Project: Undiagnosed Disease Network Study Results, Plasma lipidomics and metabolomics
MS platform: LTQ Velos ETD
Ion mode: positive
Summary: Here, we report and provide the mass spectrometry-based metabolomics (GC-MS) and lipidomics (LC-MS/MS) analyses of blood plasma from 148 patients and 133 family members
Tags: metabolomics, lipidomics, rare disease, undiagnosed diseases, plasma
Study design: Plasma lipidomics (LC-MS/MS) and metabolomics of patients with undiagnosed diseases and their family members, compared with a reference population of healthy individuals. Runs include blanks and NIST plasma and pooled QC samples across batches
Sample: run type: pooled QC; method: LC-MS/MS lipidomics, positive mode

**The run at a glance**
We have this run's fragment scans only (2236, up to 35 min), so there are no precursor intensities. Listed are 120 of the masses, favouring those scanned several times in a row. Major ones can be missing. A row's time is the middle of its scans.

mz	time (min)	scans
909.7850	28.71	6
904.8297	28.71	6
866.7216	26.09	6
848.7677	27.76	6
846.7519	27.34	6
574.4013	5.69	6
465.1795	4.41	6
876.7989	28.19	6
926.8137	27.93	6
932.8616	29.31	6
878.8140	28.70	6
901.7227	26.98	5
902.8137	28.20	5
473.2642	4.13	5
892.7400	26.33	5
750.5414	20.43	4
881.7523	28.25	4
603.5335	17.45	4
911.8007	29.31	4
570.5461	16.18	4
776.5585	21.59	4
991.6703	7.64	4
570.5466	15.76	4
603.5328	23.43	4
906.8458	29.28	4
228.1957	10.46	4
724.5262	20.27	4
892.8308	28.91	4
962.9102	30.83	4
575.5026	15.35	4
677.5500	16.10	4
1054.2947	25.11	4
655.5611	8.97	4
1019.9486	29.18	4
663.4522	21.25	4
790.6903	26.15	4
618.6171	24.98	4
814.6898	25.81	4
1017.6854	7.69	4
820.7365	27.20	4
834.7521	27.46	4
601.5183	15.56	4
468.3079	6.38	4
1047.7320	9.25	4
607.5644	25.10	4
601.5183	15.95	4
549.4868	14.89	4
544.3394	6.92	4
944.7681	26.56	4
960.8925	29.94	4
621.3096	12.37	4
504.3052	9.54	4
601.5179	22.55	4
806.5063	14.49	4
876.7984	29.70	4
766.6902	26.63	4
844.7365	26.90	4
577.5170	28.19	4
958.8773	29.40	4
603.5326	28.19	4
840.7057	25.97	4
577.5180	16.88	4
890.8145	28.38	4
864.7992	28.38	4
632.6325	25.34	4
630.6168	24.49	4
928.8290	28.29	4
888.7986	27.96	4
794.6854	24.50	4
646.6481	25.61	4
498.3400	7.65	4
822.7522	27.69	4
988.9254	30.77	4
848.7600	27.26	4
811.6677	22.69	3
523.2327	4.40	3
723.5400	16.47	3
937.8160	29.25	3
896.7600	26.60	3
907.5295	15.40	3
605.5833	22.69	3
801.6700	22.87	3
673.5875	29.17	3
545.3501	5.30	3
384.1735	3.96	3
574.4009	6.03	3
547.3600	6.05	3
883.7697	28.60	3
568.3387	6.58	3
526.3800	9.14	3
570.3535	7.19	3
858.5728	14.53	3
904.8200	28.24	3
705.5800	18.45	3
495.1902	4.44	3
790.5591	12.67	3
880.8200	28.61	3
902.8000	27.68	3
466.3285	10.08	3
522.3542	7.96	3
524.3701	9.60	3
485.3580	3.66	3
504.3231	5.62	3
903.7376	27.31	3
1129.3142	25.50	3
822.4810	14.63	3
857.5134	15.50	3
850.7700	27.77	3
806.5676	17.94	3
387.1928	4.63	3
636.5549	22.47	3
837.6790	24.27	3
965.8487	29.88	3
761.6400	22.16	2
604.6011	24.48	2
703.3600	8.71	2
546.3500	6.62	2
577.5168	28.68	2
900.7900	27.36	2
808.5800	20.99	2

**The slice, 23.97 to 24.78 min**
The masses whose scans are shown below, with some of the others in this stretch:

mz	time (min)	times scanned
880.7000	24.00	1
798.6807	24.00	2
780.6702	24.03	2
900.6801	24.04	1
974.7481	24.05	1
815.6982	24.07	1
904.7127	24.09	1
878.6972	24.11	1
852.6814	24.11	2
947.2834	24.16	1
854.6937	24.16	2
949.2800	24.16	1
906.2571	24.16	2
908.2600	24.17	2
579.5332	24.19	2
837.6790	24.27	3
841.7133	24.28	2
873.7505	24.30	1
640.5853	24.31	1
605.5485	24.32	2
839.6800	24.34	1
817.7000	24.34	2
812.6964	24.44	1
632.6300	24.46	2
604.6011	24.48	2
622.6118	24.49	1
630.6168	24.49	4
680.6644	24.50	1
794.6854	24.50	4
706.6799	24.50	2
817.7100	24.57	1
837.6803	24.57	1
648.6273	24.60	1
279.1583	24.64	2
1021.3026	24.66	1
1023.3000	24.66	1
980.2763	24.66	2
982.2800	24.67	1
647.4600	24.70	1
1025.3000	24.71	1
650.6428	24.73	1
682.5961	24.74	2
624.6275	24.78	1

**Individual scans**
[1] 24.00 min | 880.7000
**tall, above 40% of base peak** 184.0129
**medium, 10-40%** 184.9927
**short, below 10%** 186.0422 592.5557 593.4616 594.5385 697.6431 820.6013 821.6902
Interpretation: Best ion formula, uncertain: C52H97NO7P+. The selected precursor is its M+2 isotope peak. Confidence 0.56.

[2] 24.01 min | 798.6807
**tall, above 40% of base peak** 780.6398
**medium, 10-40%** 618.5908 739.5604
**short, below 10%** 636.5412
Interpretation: The ion is C47H92NO8+. A better scan would help confirm this.

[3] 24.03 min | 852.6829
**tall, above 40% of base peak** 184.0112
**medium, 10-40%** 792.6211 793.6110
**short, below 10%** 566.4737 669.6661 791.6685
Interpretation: Best ion formula, uncertain: C50H95NO7P+. A better scan would help confirm this. Much of the strong signal is not assigned to this ion.

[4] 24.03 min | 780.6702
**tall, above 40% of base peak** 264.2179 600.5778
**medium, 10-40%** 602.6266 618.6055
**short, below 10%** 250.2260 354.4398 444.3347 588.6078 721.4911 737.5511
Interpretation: The ion is C47H90NO7+. A better scan would help confirm this.

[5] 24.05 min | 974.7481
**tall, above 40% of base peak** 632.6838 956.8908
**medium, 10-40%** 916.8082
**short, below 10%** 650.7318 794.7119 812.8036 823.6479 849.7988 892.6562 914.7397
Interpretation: The ion is C54H104NO13+. A better scan would help confirm this. Much of the strong signal is not assigned to this ion.

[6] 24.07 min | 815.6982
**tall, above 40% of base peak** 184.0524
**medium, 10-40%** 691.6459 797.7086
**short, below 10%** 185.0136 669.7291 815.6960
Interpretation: Tentatively the lipid SM 42:1;O2 (C47H95N2O6P, [M+H]+). Confidence 0.64.
Peak assignments: 691.6459: C40H88N2O4P+ (C7H8O2 lost); 815.6960: precursor

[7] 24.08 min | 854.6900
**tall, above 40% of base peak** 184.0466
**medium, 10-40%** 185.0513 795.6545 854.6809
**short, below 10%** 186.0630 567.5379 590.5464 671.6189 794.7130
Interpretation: Best ion formula, uncertain: C50H95NO7P+. The selected precursor is its M+2 isotope peak.

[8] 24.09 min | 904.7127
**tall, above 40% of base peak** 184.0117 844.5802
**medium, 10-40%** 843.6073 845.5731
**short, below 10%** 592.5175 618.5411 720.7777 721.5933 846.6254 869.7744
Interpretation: Best ion formula, uncertain: C54H99NO7P+. A better scan would help confirm this.

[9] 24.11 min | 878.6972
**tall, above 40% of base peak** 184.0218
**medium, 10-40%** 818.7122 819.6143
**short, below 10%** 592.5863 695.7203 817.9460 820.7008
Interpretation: Best ion formula, uncertain: C52H97NO7P+. A better scan would help confirm this. Much of the strong signal is not assigned to this ion.

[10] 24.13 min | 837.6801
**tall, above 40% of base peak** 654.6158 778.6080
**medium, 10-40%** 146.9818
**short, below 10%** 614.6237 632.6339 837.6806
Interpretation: Likely the lipid SM 42:1;O2 (C47H95N2O6P, [M+Na]+). Confidence 0.83.
Peak assignments: 146.9818: C2H5NaO4P+; 778.6080: C44H86NNaO6P+ (C3H9N lost); 837.6806: precursor

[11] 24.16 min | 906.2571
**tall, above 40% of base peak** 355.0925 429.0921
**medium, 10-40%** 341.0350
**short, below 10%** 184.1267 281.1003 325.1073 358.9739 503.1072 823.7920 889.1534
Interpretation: Reads as siloxane background ion. A better scan would help confirm this. Confidence 0.93.

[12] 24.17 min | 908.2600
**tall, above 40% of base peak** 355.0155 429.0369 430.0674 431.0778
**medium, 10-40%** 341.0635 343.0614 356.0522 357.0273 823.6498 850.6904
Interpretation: Reads as siloxane background ion. A better scan would help confirm this. Confidence 0.93.

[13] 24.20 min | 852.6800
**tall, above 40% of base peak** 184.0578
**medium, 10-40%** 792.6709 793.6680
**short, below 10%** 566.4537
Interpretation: Best ion formula, uncertain: C50H95NO7P+. A better scan would help confirm this.

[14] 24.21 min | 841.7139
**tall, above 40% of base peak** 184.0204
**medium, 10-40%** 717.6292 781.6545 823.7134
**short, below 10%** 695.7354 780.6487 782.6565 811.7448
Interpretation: Best ion formula, uncertain: C49H98N2O6P+. A better scan would help confirm this. Much of the strong signal is not assigned to this ion.

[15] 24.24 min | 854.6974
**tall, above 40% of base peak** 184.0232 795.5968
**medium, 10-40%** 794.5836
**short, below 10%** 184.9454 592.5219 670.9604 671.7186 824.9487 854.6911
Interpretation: Best ion formula, uncertain: C50H97NO7P+. A better scan would help confirm this.

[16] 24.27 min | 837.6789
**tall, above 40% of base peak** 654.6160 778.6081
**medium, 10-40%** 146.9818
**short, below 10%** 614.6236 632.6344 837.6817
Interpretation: Likely the lipid SM 42:1;O2 (C47H95N2O6P, [M+Na]+). Confidence 0.83.
Peak assignments: 146.9818: C2H5NaO4P+; 778.6081: C44H86NNaO6P+ (C3H9N lost); 837.6817: precursor

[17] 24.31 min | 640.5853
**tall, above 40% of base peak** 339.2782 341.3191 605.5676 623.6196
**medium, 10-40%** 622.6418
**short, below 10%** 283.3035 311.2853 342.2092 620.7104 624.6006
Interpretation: Best ion formula, uncertain: C39H78NO5+. Much of the strong signal is not assigned to this ion.

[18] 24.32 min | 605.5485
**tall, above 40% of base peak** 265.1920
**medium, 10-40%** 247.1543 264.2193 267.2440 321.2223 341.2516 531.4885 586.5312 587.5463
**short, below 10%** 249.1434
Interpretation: The ion is C39H73O4+. A better scan would help confirm this.

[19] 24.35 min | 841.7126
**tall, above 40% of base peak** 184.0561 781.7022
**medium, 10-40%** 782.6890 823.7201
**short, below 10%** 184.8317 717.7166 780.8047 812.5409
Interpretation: Best ion formula, uncertain: C49H98N2O6P+. A better scan would help confirm this. Much of the strong signal is not assigned to this ion.

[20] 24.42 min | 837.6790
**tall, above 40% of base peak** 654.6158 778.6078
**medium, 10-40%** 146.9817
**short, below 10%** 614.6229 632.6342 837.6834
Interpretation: Likely the lipid SM 42:1;O2 (C47H95N2O6P, [M+Na]+). Confidence 0.83.
Peak assignments: 146.9817: C2H5NaO4P+; 778.6078: C44H86NNaO6P+ (C3H9N lost); 837.6834: precursor

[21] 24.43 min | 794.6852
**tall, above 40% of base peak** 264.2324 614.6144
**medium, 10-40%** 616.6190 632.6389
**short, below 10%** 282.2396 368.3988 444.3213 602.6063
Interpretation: The ion is C48H92NO7+.

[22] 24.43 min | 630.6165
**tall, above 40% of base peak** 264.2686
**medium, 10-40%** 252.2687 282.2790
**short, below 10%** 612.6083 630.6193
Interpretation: Tentatively the lipid Cer 42:2;O2 (C42H81NO3, [M+H-H2O]+). Confidence 0.67.
Peak assignments: 252.2687: C17H34N+; 264.2686: C18H34N+; 282.2790: C18H36NO+; 630.6193: precursor

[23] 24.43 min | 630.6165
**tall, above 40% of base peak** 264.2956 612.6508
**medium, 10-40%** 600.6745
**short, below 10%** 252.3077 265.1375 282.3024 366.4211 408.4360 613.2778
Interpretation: The ion is C42H80NO2+. A better scan would help confirm this. Much of the strong signal is not assigned to this ion.

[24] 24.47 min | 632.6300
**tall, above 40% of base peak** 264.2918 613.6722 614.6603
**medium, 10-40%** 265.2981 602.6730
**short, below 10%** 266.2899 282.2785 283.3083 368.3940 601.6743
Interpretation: The ion is C42H82NO2+. A better scan would help confirm this. Much of the strong signal is not assigned to this ion.

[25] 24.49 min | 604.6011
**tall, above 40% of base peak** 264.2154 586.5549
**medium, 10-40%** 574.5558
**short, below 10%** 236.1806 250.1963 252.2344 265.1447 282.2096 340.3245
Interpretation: The ion is C40H78NO2+. A better scan would help confirm this. Much of the strong signal is not assigned to this ion.

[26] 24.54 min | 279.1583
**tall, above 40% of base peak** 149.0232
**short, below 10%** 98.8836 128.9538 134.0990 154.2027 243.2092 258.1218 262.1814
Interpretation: C16H23O4+; most likely C16H22O4 as [M+H]+. No structure assigned. Confidence 0.98. Likely class: Benzene and substituted derivatives.
Peak assignments: 149.0232: C8H5O3+ (C8H18O lost)

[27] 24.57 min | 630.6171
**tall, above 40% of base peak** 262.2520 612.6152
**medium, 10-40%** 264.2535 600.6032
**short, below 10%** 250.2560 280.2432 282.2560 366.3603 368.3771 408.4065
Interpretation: Best ion formula, uncertain: C42H80NO2+. A better scan would help confirm this.

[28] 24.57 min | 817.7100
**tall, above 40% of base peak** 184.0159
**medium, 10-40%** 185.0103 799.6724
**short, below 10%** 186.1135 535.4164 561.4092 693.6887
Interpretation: C47H98N2O6P+; most likely C47H97N2O6P as [M+H]+. No structure assigned. A better scan would help confirm this. Confidence 0.84.
Peak assignments: 184.0159: C7H7NO3P+

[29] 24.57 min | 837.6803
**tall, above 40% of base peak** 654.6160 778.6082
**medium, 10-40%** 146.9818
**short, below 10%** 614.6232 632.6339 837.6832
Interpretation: Likely the lipid SM 42:1;O2 (C47H95N2O6P, [M+Na]+). Confidence 0.83.
Peak assignments: 146.9818: C2H5NaO4P+; 778.6082: C44H86NNaO6P+ (C3H9N lost); 837.6832: precursor

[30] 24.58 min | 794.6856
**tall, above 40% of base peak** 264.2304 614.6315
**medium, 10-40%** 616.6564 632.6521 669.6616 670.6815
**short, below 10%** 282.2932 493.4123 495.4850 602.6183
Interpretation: The ion is C48H92NO7+. A better scan would help confirm this.

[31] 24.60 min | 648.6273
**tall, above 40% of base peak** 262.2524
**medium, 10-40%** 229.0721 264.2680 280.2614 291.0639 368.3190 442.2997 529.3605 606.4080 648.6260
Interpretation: Likely the lipid Cer 42:2;O2 (C42H81NO3, [M+H]+).

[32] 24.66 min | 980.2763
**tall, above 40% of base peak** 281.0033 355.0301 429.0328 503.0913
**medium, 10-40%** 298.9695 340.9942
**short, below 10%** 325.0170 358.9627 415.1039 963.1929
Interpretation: Reads as siloxane background ion. A better scan would help confirm this. Confidence 0.93.

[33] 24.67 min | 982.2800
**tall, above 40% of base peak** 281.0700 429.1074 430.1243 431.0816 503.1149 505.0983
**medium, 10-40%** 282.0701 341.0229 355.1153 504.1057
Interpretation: Best ion formula, uncertain: C43H52NO25+. Confidence 0.54.
Peak assignments: 429.1074: C11H25O17+; 430.1243: C22H22O9+•; 431.0816: C17H19O13+; 505.0983: C23H21O13+

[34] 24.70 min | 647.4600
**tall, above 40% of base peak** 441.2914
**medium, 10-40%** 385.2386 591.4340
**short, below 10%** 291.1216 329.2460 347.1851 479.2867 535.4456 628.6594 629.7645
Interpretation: C42H64O3P+; most likely C42H63O3P as [M+H]+. No structure assigned. A better scan would help confirm this. Confidence 0.70.
Structure candidates for C42H63O3P [M+H]+, most likely first: Irgafos 168, CC(C)(C)c1ccc(OP(Oc2ccc(C(C)(C)C)cc2C(C)(C)C)Oc2ccc(C(C)(C)C)cc2C(C)(C)C)c(C(C)(C)C)c1: 44%; tris(2,4-dibutylphenyl) phosphite, CCCCc1ccc(OP(Oc2ccc(CCCC)cc2CCCC)Oc2ccc(CCCC)cc2CCCC)c(CCCC)c1: 4%; tris(2,5-dibutylphenyl) phosphite, CCCCc1ccc(CCCC)c(OP(Oc2cc(CCCC)ccc2CCCC)Oc2cc(CCCC)ccc2CCCC)c1: 4%; something else: 48%

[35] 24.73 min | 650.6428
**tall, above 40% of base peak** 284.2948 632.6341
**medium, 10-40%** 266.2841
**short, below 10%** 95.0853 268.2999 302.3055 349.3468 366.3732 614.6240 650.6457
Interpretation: Tentatively the lipid Cer 42:1;O2 (C42H83NO3, [M+H]+). Confidence 0.67.
Peak assignments: 266.2841: C18H36N+; 284.2948: C18H38NO+; 302.3055: C18H40NO2+; 614.6240: C42H80NO+ (2 H2O lost); 632.6341: C42H82NO2+ (H2O lost); 650.6457: precursor

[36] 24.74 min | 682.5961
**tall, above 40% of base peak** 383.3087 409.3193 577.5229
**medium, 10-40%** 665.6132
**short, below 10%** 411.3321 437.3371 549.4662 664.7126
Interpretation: The ion is C41H80NO6+. A better scan would help confirm this. Confidence 0.98.
Peak assignments: 409.3193: C24H43NO4+•; 577.5229: C40H67NO+•

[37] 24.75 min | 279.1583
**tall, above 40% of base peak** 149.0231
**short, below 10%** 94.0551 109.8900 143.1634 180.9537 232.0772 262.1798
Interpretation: C16H23O4+; most likely C16H22O4 as [M+H]+. No structure assigned. Confidence 0.79. Likely class: Benzene and substituted derivatives.
Peak assignments: 149.0231: C8H5O3+ (C8H18O lost)
Structure candidates for C16H22O4 [M+H]+, most likely first: Diisobutyl phthalate, CC(C)COC(=O)c1ccccc1C(=O)OCC(C)C: 29%; Dibutyl phthalate, CCCCOC(=O)c1ccccc1C(=O)OCCCC: 7%; Octyl hydrogen phthalate, CCCCCCCCOC(=O)c1ccccc1C(=O)O: 6%; MEHP, CCCCC(CC)COC(=O)c1ccccc1C(=O)O: 5%; something else: 53%

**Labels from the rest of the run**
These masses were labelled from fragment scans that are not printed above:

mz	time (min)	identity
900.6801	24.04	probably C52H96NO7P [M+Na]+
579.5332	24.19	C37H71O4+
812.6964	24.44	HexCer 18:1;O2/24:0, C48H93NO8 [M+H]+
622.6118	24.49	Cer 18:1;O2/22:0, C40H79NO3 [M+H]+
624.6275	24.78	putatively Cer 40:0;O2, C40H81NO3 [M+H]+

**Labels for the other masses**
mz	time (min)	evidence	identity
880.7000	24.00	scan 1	perhaps an isotope peak of C52H97NO7P+
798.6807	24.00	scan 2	probably C47H92NO8+
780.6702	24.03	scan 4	probably C47H90NO7+
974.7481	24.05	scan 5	probably C54H104NO13+ (the spectrum may be mixed)
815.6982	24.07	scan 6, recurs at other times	tentatively SM 42:1;O2, C47H95N2O6P [M+H]+ (perhaps background, or a peak's tail)
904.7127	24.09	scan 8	tentatively C54H99NO7P+
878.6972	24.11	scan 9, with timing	probably [M+H]+ of the molecule that gives 900.6801 (C52H96NO7P)
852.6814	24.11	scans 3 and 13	tentatively C50H95NO7P+ (the spectrum may be mixed)
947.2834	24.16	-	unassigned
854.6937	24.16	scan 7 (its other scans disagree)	perhaps an isotope peak of C50H95NO7P+
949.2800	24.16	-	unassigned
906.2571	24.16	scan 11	probably a siloxane background ion
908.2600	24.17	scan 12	probably a siloxane background ion
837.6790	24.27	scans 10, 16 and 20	likely SM 42:1;O2, C47H95N2O6P [M+Na]+
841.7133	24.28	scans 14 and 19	tentatively C49H98N2O6P+ (the spectrum may be mixed)
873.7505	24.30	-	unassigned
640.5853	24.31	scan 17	tentatively C39H78NO5+ (the spectrum may be mixed)
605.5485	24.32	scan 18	probably C39H73O4+
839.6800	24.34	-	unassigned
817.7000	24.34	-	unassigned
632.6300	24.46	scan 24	probably C42H82NO2+ (the spectrum may be mixed)
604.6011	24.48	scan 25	probably C40H78NO2+ (the spectrum may be mixed)
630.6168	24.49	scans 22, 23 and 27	tentatively Cer 42:2;O2, C42H81NO3 [M+H-H2O]+
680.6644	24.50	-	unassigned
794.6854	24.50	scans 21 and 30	probably C48H92NO7+
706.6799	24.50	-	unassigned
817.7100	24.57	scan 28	probably C47H97N2O6P [M+H]+
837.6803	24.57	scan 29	likely SM 42:1;O2, C47H95N2O6P [M+Na]+
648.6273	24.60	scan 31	likely Cer 42:2;O2, C42H81NO3 [M+H]+
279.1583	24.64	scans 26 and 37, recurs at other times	probably C16H22O4 [M+H]+ (perhaps background, or a peak's tail)
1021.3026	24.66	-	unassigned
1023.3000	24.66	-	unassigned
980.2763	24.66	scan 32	probably a siloxane background ion
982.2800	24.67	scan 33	tentatively C43H52NO25+
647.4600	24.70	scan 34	probably C42H63O3P [M+H]+
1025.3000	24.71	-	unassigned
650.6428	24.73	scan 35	tentatively Cer 42:1;O2, C42H83NO3 [M+H]+
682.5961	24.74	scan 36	probably C41H80NO6+

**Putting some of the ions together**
- At 24.04 min, 2 masses probably come from one molecule, C52H96NO7P: 900.6801 [M+Na]+ and 878.6972 [M+H]+.